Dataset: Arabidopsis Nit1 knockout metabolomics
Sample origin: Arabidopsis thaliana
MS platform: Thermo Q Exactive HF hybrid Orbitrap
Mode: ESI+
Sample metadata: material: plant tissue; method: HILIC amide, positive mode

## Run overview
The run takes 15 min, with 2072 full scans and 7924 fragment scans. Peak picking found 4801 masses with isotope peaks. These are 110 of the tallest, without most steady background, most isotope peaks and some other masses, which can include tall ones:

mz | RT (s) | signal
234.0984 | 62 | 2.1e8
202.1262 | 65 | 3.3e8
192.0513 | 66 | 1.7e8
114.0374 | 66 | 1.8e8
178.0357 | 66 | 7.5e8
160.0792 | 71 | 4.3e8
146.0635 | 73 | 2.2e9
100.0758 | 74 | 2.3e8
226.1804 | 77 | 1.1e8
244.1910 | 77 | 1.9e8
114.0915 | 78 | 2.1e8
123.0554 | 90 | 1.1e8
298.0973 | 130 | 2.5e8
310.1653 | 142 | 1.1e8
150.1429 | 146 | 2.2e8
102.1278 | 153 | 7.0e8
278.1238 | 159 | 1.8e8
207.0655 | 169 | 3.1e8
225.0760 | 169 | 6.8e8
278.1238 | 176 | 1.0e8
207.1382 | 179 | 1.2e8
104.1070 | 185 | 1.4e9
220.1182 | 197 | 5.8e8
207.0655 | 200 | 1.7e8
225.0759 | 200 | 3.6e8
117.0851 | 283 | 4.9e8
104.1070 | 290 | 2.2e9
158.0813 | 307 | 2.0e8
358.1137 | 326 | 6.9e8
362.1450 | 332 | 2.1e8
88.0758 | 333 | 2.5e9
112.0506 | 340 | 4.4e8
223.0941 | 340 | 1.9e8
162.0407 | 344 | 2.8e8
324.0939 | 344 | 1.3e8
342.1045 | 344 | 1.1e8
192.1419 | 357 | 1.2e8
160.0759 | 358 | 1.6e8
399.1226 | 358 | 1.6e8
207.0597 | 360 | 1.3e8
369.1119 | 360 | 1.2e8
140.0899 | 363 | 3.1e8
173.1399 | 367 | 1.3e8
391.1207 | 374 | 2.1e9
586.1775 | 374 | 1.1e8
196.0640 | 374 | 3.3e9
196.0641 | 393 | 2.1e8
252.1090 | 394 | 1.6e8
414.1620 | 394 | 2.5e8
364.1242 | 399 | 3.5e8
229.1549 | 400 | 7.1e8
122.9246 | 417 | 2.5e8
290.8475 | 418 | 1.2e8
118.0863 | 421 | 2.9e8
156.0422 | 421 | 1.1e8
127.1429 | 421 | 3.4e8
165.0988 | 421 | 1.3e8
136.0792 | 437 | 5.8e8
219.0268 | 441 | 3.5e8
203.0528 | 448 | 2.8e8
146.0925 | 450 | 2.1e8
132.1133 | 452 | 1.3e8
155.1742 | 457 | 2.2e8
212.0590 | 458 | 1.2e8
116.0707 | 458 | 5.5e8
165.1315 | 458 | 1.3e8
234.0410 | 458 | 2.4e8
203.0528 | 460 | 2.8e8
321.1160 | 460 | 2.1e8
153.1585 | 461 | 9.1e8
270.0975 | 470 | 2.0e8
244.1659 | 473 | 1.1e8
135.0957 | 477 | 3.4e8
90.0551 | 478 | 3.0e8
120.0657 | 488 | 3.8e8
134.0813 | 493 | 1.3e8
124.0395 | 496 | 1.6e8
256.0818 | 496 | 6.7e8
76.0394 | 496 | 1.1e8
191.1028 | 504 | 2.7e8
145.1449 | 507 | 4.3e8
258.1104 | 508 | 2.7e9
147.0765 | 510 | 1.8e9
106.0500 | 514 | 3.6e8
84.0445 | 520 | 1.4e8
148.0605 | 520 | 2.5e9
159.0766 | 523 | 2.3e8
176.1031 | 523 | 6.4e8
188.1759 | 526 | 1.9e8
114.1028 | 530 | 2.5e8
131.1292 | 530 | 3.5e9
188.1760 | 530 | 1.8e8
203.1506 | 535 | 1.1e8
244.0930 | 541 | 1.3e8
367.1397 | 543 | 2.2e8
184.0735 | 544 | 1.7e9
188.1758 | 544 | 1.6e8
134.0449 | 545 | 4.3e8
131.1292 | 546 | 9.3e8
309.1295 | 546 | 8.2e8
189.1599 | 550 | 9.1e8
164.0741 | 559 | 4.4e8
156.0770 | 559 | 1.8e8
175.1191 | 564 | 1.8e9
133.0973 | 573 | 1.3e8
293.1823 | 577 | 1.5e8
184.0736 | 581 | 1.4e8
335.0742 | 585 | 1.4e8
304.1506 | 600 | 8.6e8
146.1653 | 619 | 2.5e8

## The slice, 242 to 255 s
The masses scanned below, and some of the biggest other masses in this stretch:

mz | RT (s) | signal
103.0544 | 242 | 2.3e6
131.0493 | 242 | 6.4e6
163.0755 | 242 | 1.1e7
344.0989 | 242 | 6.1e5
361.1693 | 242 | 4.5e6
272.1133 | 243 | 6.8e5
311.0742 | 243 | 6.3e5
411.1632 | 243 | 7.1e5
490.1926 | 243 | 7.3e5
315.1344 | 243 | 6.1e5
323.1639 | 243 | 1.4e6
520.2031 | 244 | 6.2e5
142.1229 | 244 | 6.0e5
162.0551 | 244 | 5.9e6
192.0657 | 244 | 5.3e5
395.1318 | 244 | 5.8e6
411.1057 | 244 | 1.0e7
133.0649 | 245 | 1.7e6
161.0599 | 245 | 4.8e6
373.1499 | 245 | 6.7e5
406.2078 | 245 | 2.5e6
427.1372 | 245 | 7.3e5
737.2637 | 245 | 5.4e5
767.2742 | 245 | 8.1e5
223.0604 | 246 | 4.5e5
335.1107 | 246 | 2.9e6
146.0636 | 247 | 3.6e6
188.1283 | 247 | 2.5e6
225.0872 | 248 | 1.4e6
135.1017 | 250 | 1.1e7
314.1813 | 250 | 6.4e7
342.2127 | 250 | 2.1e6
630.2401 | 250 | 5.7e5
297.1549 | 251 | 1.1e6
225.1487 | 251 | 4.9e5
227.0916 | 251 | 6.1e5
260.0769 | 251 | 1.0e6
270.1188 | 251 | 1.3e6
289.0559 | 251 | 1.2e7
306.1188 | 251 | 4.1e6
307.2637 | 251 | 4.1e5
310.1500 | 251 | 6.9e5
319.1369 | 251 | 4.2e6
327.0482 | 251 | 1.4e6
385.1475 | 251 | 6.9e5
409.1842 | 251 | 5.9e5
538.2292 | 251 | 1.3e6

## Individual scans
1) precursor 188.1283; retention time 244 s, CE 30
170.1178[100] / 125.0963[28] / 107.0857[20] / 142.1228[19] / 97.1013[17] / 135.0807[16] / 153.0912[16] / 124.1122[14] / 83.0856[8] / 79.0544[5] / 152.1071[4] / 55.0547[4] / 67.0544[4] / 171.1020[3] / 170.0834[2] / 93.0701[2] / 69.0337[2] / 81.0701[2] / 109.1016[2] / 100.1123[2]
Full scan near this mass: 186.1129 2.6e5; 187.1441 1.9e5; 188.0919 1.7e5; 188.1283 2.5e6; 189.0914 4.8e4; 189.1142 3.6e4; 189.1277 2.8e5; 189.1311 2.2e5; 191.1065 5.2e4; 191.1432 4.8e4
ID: C9H18NO3+; most likely C9H17NO3 as [M+H]+. No structure assigned. Confidence 0.98. Likely class: Fatty Acyls.
Possible structures for C9H17NO3 [M+H]+ (probability):
- 9-amino-9-oxononanoic acid, NC(=O)CCCCCCCC(=O)O (0.35)
- 8-amino-7-oxononanoic acid, CC(N)C(=O)CCCCCC(=O)O (0.07)
- 8-amino-2-methyl-8-oxooctanoic acid, CC(CCCCCC(N)=O)C(=O)O (0.05)
- not listed (0.53)
Peaks:
- 79.0544: C6H7+
- 83.0856: C6H11+
- 97.1013: C7H13+
- 107.0857: C8H11+
- 124.1122: C8H14N+
- 125.0963: C8H13O+
- 135.0807: C9H11O+
- 142.1228: C8H16NO+
- 152.1071: C9H14NO+
- 153.0912: C9H13O2+
- 170.1178: C9H16NO2+

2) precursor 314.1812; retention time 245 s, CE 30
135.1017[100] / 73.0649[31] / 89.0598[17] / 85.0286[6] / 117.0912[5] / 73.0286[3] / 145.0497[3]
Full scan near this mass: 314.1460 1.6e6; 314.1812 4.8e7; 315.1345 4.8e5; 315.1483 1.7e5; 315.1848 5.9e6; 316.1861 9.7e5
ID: C12H28NO8+; most likely C12H24O8 as [M+NH4]+. No structure assigned. Confidence 1.00. Likely class: Organooxygen compounds.
Possible structures for C12H24O8 [M+NH4]+ (probability):
- CCOCCOCCOC1OC(CO)C(O)C(O)C1O (in silico) (0.18)
- not listed (0.82)
Peaks:
- 73.0649: C4H9O+
- 85.0286: C4H5O2+
- 89.0598: C4H9O2+
- 117.0912: C6H13O2+
- 135.1017: C6H15O3+

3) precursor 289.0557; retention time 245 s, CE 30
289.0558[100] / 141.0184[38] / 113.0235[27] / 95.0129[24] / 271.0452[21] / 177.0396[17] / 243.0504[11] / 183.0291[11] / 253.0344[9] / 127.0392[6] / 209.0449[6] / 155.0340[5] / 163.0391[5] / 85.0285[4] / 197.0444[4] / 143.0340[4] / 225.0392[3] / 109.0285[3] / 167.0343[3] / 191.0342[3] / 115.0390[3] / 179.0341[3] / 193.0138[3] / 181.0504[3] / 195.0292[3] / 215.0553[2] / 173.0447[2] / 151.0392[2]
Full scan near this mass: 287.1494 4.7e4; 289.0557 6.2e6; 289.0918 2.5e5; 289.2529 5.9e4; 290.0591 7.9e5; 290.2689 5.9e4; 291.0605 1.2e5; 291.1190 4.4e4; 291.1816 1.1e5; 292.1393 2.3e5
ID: C11H13O9+; most likely C11H12O9 as [M+H]+. No structure assigned. Confidence 0.72.
Peaks:
- 85.0285: C4H5O2+
- 95.0129: C5H3O2+
- 109.0285: C6H5O2+
- 113.0235: C5H5O3+
- 115.0390: C5H7O3+
- 127.0392: C6H7O3+
- 141.0184: C6H5O4+
- 143.0340: C6H7O4+
- 151.0392: C8H7O3+
- 155.0340: C7H7O4+
- 163.0391: C9H7O3+
- 167.0343: C8H7O4+
- 173.0447: C7H9O5+
- 177.0396: C6H9O6+
- 179.0341: C9H7O4+
- 181.0504: C9H9O4+
- 183.0291: C8H7O5+
- 191.0342: C10H7O4+
- 193.0138: C9H5O5+
- 195.0292: C9H7O5+
- 197.0444: C9H9O5+
- 209.0449: C10H9O5+
- 215.0553: C9H11O6+
- 225.0392: C10H9O6+
- 243.0504: C10H11O7+
- 253.0344: C11H9O7+
- 271.0452: C11H11O8+
- 289.0558: C11H13O9+ precursor

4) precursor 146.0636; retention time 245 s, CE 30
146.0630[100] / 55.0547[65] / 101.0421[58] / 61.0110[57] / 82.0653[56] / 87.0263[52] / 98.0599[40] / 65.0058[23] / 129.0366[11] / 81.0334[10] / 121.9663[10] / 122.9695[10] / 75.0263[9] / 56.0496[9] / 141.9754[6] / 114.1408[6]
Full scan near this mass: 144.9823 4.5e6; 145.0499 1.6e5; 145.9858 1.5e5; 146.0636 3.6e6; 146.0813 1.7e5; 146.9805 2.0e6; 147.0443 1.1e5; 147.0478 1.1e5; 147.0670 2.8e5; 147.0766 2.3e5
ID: Composition C6H12NOS+; not identified further. Confidence 1.00. Likely class: Sulfoxides.
Peaks:
- 55.0547: C4H7+
- 56.0496: C3H6N+
- 61.0110: C2H5S+
- 65.0058: CH5OS+
- 75.0263: C3H7S+
- 81.0334: C5H5O+
- 82.0653: C5H8N+
- 87.0263: C4H7S+
- 98.0599: C5H8NO+
- 101.0421: C5H9S+
- 129.0366: C6H9OS+
- 146.0630: C6H12NOS+ precursor

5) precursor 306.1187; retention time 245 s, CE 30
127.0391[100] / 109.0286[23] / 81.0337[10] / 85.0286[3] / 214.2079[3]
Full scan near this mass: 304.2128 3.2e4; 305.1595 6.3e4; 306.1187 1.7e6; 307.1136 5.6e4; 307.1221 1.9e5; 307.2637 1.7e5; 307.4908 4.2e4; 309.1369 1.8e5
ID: Composition C12H20NO8+; not identified further. Confidence 1.00.
Peaks:
- 81.0337: C5H5O+
- 109.0286: C6H5O2+
- 127.0391: C6H7O3+

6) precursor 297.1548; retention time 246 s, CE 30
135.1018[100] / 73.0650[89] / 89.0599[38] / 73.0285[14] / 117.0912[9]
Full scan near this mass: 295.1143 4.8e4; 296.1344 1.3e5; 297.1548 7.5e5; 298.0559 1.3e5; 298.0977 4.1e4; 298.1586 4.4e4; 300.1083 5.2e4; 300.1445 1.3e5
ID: Appears at about the same time as scan 2, and the two masses fit one molecule, C12H24O8, as [M+NH4]+ there and [M+H]+ here. So this ion is probably C12H25O8+.
Possible structures for C12H24O8 [M+H]+ (probability):
- CCOCCOCCOC1OC(CO)C(O)C(O)C1O (in silico) (0.15)
- not listed (0.85)
Peaks:
- 73.0285: C3H5O2+
- 73.0650: C4H9O+
- 89.0599: C4H9O2+
- 117.0912: C6H13O2+
- 135.1018: C6H15O3+

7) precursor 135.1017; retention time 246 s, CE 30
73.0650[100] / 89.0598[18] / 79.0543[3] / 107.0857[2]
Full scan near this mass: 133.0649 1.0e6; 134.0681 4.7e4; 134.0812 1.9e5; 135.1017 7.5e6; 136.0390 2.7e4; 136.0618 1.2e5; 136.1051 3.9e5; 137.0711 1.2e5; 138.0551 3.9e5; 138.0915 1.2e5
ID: Elutes with scan 2, whose fragments include this mass, so it may be a piece formed before the scan. Going by this scan only: Composition C6H15O3+; not identified further. Confidence 1.00. Likely class: Organooxygen compounds. Possibly formed in the source.
Peaks:
- 73.0650: C4H9O+
- 89.0598: C4H9O2+

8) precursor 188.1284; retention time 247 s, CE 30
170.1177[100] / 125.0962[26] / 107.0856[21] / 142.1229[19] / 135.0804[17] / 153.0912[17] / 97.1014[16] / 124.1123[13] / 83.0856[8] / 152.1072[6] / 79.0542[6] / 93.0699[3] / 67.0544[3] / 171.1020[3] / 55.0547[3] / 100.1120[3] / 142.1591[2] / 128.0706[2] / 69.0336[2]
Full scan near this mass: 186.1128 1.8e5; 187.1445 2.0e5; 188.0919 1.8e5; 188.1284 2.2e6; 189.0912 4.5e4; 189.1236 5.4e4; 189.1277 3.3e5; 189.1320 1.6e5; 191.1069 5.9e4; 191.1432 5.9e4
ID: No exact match. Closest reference: Azelaic acid, O=C(O)CCCCCCCC(=O)O ([M+H]+ 189.1121), shifted by -0.9840 (+HN -O). 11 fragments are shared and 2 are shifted. So [M+H]+ of C9H17NO3. Treat the relationship as a lead only.
Peaks:
- 55.0547: C4H7+
- 67.0544: C5H7+
- 79.0542: C6H7+
- 83.0856: C6H11+
- 93.0699: C7H9+
- 97.1014: C7H13+
- 107.0856: C8H11+
- 124.1123: C8H14N+
- 125.0962: C8H13O+
- 135.0804: C9H11O+
- 142.1229: C8H16NO+
- 152.1072: C9H14NO+
- 153.0912: C9H13O2+
- 170.1177: C9H16NO2+
- 171.1020: C9H15O3+

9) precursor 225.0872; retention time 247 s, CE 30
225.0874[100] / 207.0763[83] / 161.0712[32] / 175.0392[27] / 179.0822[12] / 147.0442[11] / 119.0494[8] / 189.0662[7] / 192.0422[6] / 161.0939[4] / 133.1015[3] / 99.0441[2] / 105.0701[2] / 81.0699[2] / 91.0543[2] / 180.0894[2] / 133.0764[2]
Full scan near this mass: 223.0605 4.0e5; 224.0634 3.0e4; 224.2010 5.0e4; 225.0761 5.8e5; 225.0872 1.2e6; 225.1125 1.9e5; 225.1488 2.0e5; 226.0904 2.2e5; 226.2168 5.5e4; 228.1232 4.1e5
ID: C10H13N2O4+; most likely C10H12N2O4 as [M+H]+. No structure assigned. Confidence 0.84.
Possible structures for C10H12N2O4 [M+H]+ (probability):
- 3-[5-(2-carboxyethyl)pyrazin-2-yl]propanoic acid, O=C(O)CCc1cnc(CCC(=O)O)cn1 (0.35)
- not listed (0.65)
Peaks:
- 119.0494: C8H7O+
- 147.0442: C9H7O2+
- 161.0712: C9H9N2O+
- 179.0822: C9H11N2O2+
- 189.0662: C10H9N2O2+
- 207.0763: C10H11N2O3+
- 225.0874: C10H13N2O4+ precursor

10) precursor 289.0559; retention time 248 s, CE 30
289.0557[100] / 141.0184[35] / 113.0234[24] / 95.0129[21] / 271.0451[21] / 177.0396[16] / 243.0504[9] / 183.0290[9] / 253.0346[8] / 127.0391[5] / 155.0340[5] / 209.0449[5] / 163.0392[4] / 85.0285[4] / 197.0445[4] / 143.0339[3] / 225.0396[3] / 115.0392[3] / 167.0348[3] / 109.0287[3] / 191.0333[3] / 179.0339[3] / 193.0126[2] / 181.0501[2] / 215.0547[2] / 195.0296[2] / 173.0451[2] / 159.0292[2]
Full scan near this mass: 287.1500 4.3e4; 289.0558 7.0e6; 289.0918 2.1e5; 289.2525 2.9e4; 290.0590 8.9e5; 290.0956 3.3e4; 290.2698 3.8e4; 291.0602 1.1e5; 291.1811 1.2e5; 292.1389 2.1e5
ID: C11H13O9+; most likely C11H12O9 as [M+H]+. No structure assigned. Confidence 0.72.
Peaks:
- 85.0285: C4H5O2+
- 95.0129: C5H3O2+
- 109.0287: C6H5O2+
- 113.0234: C5H5O3+
- 115.0392: C5H7O3+
- 127.0391: C6H7O3+
- 141.0184: C6H5O4+
- 143.0339: C6H7O4+
- 155.0340: C7H7O4+
- 159.0292: C6H7O5+
- 163.0392: C9H7O3+
- 167.0348: C8H7O4+
- 173.0451: C7H9O5+
- 177.0396: C6H9O6+
- 179.0339: C9H7O4+
- 181.0501: C9H9O4+
- 183.0290: C8H7O5+
- 191.0333: C10H7O4+
- 193.0126: C9H5O5+
- 195.0296: C9H7O5+
- 197.0445: C9H9O5+
- 209.0449: C10H9O5+
- 215.0547: C9H11O6+
- 225.0396: C10H9O6+
- 243.0504: C10H11O7+
- 253.0346: C11H9O7+
- 271.0451: C11H11O8+
- 289.0557: C11H13O9+ precursor

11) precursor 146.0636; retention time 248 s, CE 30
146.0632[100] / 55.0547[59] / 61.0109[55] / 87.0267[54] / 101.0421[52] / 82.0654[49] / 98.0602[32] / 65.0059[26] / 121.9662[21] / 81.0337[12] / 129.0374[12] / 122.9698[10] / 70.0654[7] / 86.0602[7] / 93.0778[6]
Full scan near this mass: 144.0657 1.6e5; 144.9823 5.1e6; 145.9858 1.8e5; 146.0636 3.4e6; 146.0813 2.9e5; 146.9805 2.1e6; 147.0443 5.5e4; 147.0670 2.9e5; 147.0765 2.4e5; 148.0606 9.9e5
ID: Composition C6H12NOS+; not identified further. Confidence 1.00. Likely class: Sulfoxides.
Peaks:
- 55.0547: C4H7+
- 61.0109: C2H5S+
- 65.0059: CH5OS+
- 70.0654: C4H8N+
- 81.0337: C5H5O+
- 82.0654: C5H8N+
- 86.0602: C4H8NO+
- 87.0267: C4H7S+
- 98.0602: C5H8NO+
- 101.0421: C5H9S+
- 129.0374: C6H9OS+
- 146.0632: C6H12NOS+ precursor

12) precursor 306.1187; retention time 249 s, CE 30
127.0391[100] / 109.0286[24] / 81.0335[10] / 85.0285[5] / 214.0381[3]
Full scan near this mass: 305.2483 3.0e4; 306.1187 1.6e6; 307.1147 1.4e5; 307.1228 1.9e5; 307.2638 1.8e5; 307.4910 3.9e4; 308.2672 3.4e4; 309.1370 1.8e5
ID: Composition C12H20NO8+; not identified further. Confidence 1.00.
Peaks:
- 81.0335: C5H5O+
- 85.0285: C4H5O2+
- 109.0286: C6H5O2+
- 127.0391: C6H7O3+

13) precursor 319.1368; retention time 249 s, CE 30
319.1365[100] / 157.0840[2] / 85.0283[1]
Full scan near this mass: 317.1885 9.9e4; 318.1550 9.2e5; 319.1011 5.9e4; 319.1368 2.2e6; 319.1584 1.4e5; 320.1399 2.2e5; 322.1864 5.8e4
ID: Elutes with scan 2, and together they fit one molecule, C12H24O8, as [M+NH4]+ there and [M+Na]+ here. The ion is then C12H24NaO8+.
Peaks:
- 85.0283: C4H5O2+
- 157.0840: C6H14NaO3+
- 319.1365: C12H24NaO8+ precursor

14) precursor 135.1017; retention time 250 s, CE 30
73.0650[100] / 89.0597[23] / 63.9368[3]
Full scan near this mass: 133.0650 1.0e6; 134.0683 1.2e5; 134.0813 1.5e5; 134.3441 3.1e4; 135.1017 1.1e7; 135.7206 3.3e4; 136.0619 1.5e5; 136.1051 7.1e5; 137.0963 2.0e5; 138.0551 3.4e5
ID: Appears at about the same time as scan 2, which has this ion among its fragments, so it may be a piece broken off in the ion source. From this scan alone: Composition C6H15O3+; not identified further. Confidence 1.00. Likely class: Organooxygen compounds. Possibly formed in the source.
Peaks:
- 73.0650: C4H9O+
- 89.0597: C4H9O2+

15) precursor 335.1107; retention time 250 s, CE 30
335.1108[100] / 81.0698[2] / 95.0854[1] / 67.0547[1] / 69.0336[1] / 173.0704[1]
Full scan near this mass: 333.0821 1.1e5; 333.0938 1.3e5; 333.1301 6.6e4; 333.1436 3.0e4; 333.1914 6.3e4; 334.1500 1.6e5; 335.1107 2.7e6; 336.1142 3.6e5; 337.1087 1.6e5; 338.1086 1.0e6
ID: Appears at about the same time as scan 2, and the two masses fit one molecule, C12H24O8, as [M+NH4]+ there and [M+K]+ here. The ion is then C12H24KO8+.
Peaks:
- 67.0547: C5H7+
- 69.0336: C4H5O+
- 81.0698: C6H9+
- 95.0854: C7H11+
- 335.1108: C12H24KO8+ precursor

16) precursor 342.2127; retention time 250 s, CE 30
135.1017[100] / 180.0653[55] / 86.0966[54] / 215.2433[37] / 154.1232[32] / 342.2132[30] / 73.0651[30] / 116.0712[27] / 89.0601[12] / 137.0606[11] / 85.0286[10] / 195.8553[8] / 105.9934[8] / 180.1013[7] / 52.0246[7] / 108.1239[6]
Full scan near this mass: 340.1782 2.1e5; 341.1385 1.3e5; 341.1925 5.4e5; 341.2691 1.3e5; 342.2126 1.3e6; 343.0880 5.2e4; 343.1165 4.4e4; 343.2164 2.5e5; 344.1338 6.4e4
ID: Ion formula probably C14H32NO8+. Confidence 0.51.
Possible structures for C14H31NO8 [M+H]+ (probability):
- NOCCOCCOCCOCCOCCOCCOCCO (0.16)
- not listed (0.84)
Peaks:
- 73.0651: C4H9O+
- 85.0286: C4H5O2+
- 86.0966: C5H12N+
- 89.0601: C4H9O2+
- 116.0712: C5H10NO2+
- 135.1017: C6H15O3+
- 137.0606: C8H9O2+
- 154.1232: C9H16NO+
- 180.0653: C9H10NO3+
- 180.1013: C10H14NO2+
- 342.2132: C14H32NO8+ precursor

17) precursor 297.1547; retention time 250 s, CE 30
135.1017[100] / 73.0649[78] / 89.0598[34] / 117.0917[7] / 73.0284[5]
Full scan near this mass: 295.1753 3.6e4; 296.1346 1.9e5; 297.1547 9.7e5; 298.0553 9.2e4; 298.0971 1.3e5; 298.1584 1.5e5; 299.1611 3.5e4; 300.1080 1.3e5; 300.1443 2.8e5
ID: Elutes with scan 2, and together they fit one molecule, C12H24O8, as [M+NH4]+ there and [M+H]+ here. So this ion is probably C12H25O8+.
Possible structures for C12H24O8 [M+H]+ (probability):
- CCOCCOCCOC1OC(CO)C(O)C(O)C1O (in silico) (0.15)
- not listed (0.85)
Peaks:
- 73.0284: C3H5O2+
- 73.0649: C4H9O+
- 89.0598: C4H9O2+
- 117.0917: C6H13O2+
- 135.1017: C6H15O3+

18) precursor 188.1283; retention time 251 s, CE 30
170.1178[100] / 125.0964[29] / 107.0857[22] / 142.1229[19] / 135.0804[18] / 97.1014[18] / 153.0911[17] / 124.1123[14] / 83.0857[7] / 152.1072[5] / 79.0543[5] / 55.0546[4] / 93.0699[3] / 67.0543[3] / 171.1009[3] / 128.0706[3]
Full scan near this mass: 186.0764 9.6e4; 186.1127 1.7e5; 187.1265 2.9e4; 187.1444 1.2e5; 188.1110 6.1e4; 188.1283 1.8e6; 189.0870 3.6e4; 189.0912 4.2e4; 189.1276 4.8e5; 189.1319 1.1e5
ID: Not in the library, but it fragments like Azelaic acid (O=C(O)CCCCCCCC(=O)O) offset by -0.9840 = +HN -O. (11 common, 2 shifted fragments) Ion C9H18NO3+, neutral C9H17NO3. The formula is firmer than the structure.
Peaks:
- 55.0546: C4H7+
- 67.0543: C5H7+
- 79.0543: C6H7+
- 83.0857: C6H11+
- 93.0699: C7H9+
- 97.1014: C7H13+
- 107.0857: C8H11+
- 124.1123: C8H14N+
- 125.0964: C8H13O+
- 135.0804: C9H11O+
- 142.1229: C8H16NO+
- 152.1072: C9H14NO+
- 153.0911: C9H13O2+
- 170.1178: C9H16NO2+
- 171.1009: C9H15O3+

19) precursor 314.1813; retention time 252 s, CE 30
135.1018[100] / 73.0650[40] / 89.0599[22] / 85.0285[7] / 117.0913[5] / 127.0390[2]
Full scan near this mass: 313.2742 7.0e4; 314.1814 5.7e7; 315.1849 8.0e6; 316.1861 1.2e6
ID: C12H28NO8+; most likely C12H24O8 as [M+NH4]+. No structure assigned. Confidence 1.00. Likely class: Organooxygen compounds.
Possible structures for C12H24O8 [M+NH4]+ (probability):
- CCOCCOCCOC1OC(CO)C(O)C(O)C1O (in silico) (0.18)
- not listed (0.82)
Peaks:
- 73.0650: C4H9O+
- 85.0285: C4H5O2+
- 89.0599: C4H9O2+
- 117.0913: C6H13O2+
- 135.1018: C6H15O3+

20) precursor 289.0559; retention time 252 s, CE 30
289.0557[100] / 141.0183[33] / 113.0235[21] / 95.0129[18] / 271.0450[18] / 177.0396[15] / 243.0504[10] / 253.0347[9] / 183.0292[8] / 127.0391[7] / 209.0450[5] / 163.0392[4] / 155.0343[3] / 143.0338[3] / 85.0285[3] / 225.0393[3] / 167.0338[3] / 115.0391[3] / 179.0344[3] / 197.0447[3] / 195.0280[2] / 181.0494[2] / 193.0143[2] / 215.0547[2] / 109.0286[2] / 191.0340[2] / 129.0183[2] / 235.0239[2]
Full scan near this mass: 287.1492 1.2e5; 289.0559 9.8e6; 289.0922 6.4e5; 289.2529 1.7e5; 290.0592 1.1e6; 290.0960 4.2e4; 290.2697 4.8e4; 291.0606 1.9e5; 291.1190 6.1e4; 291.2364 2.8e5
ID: C11H13O9+; most likely C11H12O9 as [M+H]+. No structure assigned. Confidence 0.72.
Peaks:
- 85.0285: C4H5O2+
- 95.0129: C5H3O2+
- 109.0286: C6H5O2+
- 113.0235: C5H5O3+
- 115.0391: C5H7O3+
- 127.0391: C6H7O3+
- 129.0183: C5H5O4+
- 141.0183: C6H5O4+
- 143.0338: C6H7O4+
- 155.0343: C7H7O4+
- 163.0392: C9H7O3+
- 167.0338: C8H7O4+
- 177.0396: C6H9O6+
- 179.0344: C9H7O4+
- 181.0494: C9H9O4+
- 183.0292: C8H7O5+
- 191.0340: C10H7O4+
- 193.0143: C9H5O5+
- 197.0447: C9H9O5+
- 209.0450: C10H9O5+
- 215.0547: C9H11O6+
- 225.0393: C10H9O6+
- 235.0239: C11H7O6+
- 243.0504: C10H11O7+
- 253.0347: C11H9O7+
- 271.0450: C11H11O8+
- 289.0557: C11H13O9+ precursor

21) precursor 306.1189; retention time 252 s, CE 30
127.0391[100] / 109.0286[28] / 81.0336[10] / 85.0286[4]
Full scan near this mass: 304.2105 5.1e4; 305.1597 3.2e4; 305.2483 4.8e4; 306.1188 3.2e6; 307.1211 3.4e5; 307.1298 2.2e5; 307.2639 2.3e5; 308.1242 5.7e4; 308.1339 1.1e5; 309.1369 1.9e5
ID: Composition C12H20NO8+; not identified further. Confidence 1.00. Likely class: Organooxygen compounds.
Peaks:
- 81.0336: C5H5O+
- 109.0286: C6H5O2+
- 127.0391: C6H7O3+

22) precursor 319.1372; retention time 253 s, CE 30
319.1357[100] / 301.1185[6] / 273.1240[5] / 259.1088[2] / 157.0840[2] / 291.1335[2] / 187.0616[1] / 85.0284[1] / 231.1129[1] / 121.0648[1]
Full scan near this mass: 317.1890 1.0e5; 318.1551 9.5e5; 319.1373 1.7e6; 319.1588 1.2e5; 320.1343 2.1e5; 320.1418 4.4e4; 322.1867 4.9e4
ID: Elutes with scan 2, and the two masses fit one molecule, C12H24O8, as [M+NH4]+ there and [M+Na]+ here. So this ion is probably C12H24NaO8+.

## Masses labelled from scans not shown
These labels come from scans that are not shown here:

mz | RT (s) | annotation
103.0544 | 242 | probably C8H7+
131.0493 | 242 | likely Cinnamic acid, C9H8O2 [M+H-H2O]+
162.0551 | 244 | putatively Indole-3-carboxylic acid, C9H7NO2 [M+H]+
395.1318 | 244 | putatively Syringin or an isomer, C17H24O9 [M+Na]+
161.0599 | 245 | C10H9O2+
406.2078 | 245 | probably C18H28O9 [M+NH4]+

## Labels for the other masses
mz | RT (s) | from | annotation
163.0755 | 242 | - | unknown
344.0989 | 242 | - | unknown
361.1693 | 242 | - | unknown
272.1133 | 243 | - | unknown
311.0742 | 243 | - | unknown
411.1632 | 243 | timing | probably [M+Na]+ of the molecule that gives 406.2078 (C18H28O9)
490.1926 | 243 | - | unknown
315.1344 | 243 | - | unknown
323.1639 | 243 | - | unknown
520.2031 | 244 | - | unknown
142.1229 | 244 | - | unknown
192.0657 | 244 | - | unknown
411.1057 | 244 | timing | probably [M+K]+ of the molecule that gives 395.1318 (putatively Syringin or an isomer)
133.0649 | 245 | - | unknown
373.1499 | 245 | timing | probably [M+H]+ of the molecule that gives 395.1318 (putatively Syringin or an isomer)
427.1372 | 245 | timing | probably [M+K]+ of the molecule that gives 406.2078 (C18H28O9)
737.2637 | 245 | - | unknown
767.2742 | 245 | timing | probably [2M+Na]+ of the molecule that gives 395.1318 (putatively Syringin or an isomer)
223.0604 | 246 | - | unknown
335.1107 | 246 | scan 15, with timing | probably [M+K]+ of the molecule that gives 314.1813 (C12H24O8)
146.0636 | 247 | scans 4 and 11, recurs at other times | C6H12NOS+ (perhaps background, or a peak's tail)
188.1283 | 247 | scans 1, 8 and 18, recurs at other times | probably C9H17NO3 [M+H]+ (perhaps background, or a peak's tail)
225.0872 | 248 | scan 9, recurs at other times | probably C10H12N2O4 [M+H]+ (perhaps background, or a peak's tail)
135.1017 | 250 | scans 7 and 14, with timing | C6H15O3+, probably an in-source fragment of the molecule that gives 314.1813 (C12H24O8)
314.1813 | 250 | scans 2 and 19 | probably C12H24O8 [M+NH4]+
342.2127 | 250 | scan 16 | tentatively C14H32NO8+
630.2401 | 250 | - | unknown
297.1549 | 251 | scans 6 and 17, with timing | probably [M+H]+ of the molecule that gives 314.1813 (C12H24O8)
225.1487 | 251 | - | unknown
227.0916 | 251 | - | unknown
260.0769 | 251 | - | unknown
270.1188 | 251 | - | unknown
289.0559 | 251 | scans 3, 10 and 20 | probably C11H12O9 [M+H]+
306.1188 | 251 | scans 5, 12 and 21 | C12H20NO8+
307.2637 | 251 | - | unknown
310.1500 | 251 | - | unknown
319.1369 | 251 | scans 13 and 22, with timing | probably [M+Na]+ of the molecule that gives 314.1813 (C12H24O8)
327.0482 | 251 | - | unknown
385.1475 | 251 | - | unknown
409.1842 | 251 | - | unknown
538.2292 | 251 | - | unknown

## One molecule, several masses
- At 244 s, 4 masses probably come from one molecule, putatively Syringin or an isomer (C17H24O9): 395.1318 [M+Na]+, 373.1499 [M+H]+, 411.1057 [M+K]+ and 767.2742 [2M+Na]+.
- At 245 s, 3 masses probably come from one molecule, C18H28O9: 406.2078 [M+NH4]+, 411.1632 [M+Na]+ and 427.1372 [M+K]+.
- At 250 s, 5 masses probably come from one molecule, C12H24O8: 314.1813 [M+NH4]+, 297.1549 [M+H]+, 319.1369 [M+Na]+, 335.1107 [M+K]+ and 135.1017 fragment.